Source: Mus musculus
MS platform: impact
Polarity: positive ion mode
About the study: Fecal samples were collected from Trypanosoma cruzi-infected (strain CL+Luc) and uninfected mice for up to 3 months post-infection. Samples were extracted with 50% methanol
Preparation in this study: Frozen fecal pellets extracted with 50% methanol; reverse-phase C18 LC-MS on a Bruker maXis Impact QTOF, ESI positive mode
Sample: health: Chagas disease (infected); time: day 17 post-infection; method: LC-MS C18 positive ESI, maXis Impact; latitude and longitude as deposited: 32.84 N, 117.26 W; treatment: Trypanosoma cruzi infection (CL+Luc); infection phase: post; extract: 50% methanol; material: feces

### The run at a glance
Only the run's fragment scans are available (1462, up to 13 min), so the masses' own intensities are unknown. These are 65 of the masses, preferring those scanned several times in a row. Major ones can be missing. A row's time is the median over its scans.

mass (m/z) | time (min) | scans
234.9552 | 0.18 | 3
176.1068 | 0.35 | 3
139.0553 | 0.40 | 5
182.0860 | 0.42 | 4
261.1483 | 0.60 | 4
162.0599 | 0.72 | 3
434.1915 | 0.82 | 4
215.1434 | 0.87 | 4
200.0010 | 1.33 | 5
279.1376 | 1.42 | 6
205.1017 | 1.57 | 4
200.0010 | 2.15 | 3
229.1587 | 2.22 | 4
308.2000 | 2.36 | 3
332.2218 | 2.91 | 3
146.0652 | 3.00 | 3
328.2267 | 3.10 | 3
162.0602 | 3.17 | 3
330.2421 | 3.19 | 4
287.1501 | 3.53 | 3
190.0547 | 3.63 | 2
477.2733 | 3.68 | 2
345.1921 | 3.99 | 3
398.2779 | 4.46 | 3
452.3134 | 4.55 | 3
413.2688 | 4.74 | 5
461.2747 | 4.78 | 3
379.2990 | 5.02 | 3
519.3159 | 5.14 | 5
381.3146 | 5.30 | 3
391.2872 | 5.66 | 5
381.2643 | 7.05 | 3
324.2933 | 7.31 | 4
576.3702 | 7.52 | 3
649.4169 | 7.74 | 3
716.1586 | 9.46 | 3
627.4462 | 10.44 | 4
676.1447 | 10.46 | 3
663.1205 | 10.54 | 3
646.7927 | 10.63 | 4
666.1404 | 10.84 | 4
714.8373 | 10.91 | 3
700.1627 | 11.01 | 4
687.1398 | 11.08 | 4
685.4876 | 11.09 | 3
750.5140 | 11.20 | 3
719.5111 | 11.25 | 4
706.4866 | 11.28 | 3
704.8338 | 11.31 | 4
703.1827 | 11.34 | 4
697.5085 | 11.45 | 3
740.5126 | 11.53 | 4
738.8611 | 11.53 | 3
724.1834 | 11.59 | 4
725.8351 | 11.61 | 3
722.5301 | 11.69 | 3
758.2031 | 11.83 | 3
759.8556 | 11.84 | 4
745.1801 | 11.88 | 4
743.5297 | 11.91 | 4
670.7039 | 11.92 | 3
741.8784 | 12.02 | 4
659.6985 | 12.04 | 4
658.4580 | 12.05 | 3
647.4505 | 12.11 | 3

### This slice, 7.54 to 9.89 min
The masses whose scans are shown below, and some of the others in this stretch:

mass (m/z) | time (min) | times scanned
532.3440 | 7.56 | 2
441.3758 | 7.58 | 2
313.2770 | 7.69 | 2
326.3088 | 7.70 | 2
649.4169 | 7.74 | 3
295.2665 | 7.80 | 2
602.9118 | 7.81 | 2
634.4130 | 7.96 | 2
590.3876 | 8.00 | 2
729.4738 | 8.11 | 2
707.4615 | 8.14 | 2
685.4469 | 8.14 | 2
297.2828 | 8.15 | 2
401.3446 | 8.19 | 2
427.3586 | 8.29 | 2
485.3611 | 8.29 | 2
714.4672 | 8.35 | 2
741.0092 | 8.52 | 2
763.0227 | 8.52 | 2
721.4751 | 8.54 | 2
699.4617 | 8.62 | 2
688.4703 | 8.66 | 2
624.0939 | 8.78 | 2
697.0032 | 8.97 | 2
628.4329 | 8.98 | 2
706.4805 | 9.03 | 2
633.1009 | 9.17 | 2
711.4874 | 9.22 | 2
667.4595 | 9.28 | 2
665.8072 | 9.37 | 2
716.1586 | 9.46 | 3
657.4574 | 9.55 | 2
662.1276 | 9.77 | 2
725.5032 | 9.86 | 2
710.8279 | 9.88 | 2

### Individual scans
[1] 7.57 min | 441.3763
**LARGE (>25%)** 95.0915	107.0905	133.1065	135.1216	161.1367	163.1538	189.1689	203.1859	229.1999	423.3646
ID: The ion is C30H49O2+. This scan alone may not settle the call. Some main peaks are unassigned, so the spectrum may be mixed.

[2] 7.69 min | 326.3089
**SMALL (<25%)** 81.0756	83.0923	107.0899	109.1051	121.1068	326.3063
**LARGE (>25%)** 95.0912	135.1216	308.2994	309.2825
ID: Likely formula C20H39NO2 ([M+H]+, ion C20H40NO2+). Some main peaks are unassigned, so the spectrum may be mixed.

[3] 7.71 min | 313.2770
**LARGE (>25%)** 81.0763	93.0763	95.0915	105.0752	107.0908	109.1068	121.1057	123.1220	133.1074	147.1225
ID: Best ion formula, uncertain: C19H37O3+. This scan alone may not settle the call. Some main peaks are unassigned, so the spectrum may be mixed.

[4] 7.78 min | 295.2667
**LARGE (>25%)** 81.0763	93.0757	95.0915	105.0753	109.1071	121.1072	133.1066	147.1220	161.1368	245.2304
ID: Best ion formula, uncertain: C19H35O2+. Some main peaks are unassigned, so the spectrum may be mixed.

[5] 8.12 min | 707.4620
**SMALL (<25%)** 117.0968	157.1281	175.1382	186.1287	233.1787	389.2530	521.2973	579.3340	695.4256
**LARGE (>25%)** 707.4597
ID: Best ion formula, uncertain: C34H68NaO13+. This scan alone may not settle the call.

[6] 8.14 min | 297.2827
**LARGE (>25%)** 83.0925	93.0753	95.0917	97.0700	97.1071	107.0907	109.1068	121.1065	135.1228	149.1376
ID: The ion is C19H37O2+. Some main peaks are unassigned, so the spectrum may be mixed.

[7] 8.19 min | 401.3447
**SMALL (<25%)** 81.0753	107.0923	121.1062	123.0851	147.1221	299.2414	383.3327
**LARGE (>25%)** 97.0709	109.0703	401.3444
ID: Likely formula C27H44O2 ([M+H]+, ion C27H45O2+). Some main peaks are unassigned, so the spectrum may be mixed.

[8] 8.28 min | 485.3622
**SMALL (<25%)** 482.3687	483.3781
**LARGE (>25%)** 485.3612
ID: The ion is C29H50NaO4+. This ion alone may not settle the call.

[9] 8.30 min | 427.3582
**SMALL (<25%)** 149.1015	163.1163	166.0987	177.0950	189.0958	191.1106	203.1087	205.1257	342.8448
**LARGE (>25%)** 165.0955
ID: The ion is C29H47O2+. This scan alone may not settle the call. Some main peaks are unassigned, so the spectrum may be mixed.

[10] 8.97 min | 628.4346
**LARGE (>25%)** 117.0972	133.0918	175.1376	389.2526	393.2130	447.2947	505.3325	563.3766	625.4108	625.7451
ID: Reads as siloxane background ion. This scan alone may not settle the call. (p = 0.90)

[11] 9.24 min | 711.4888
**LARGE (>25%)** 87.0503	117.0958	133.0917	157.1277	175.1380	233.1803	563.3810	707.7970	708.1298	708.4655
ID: Unknown.

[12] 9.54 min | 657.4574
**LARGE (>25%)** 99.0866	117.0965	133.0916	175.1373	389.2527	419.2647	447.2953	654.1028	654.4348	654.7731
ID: Best ion formula, uncertain: C34H66NaO10+. This spectrum alone may not be enough to confirm it. Some main peaks are unassigned, so the spectrum may be mixed.

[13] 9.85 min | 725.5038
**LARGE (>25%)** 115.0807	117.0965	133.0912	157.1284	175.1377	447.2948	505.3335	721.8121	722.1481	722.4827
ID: No annotation.

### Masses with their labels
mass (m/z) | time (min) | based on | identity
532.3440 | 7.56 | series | likely an ethoxylated polymer, one of a series with steps of C2H4O
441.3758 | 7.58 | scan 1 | probably C30H49O2+ (the spectrum may be mixed)
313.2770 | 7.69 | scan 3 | tentatively C19H37O3+ (the spectrum may be mixed)
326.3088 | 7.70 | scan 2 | probably C20H39NO2 [M+H]+ (the spectrum may be mixed)
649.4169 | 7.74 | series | likely an ethoxylated polymer, one of a series with steps of C2H4O
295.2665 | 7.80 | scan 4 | tentatively C19H35O2+ (the spectrum may be mixed)
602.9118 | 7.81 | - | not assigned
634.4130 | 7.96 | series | likely an ethoxylated polymer, one of a series with steps of C2H4O
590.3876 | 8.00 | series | likely an ethoxylated polymer, one of a series with steps of C2H4O
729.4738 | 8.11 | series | likely an ethoxylated polymer, one of a series with steps of C2H4O
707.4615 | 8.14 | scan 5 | tentatively C34H68NaO13+, in a PEG-type series, so probably a contaminant
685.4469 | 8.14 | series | likely an ethoxylated polymer, one of a series with steps of C2H4O
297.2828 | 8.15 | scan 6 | probably C19H37O2+ (the spectrum may be mixed)
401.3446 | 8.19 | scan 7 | probably C27H44O2 [M+H]+ (the spectrum may be mixed)
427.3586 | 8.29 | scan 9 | probably C29H47O2+ (the spectrum may be mixed)
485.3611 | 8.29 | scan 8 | probably C29H50NaO4+
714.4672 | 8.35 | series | likely an ethoxylated polymer, one of a series with steps of C2H4O
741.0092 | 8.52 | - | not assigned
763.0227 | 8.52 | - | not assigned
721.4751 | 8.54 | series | likely an ethoxylated polymer, one of a series with steps of C2H4O
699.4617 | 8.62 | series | likely an ethoxylated polymer, one of a series with steps of C2H4O
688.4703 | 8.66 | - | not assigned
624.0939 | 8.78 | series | likely an ethoxylated polymer, one of a series with steps of C2H4O
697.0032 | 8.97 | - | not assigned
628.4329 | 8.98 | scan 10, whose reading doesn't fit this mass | not assigned
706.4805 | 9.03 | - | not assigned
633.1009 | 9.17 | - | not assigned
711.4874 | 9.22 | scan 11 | not assigned
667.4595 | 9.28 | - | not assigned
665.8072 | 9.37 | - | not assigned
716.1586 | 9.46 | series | likely an ethoxylated polymer, one of a series with steps of C2H4O
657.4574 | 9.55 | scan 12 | tentatively C34H66NaO10+ (the spectrum may be mixed), in a PEG-type series, so probably a contaminant
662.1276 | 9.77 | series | likely an ethoxylated polymer, one of a series with steps of C2H4O
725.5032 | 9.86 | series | likely an ethoxylated polymer, one of a series with steps of C2H4O
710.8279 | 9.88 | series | likely an ethoxylated polymer, one of a series with steps of C2H4O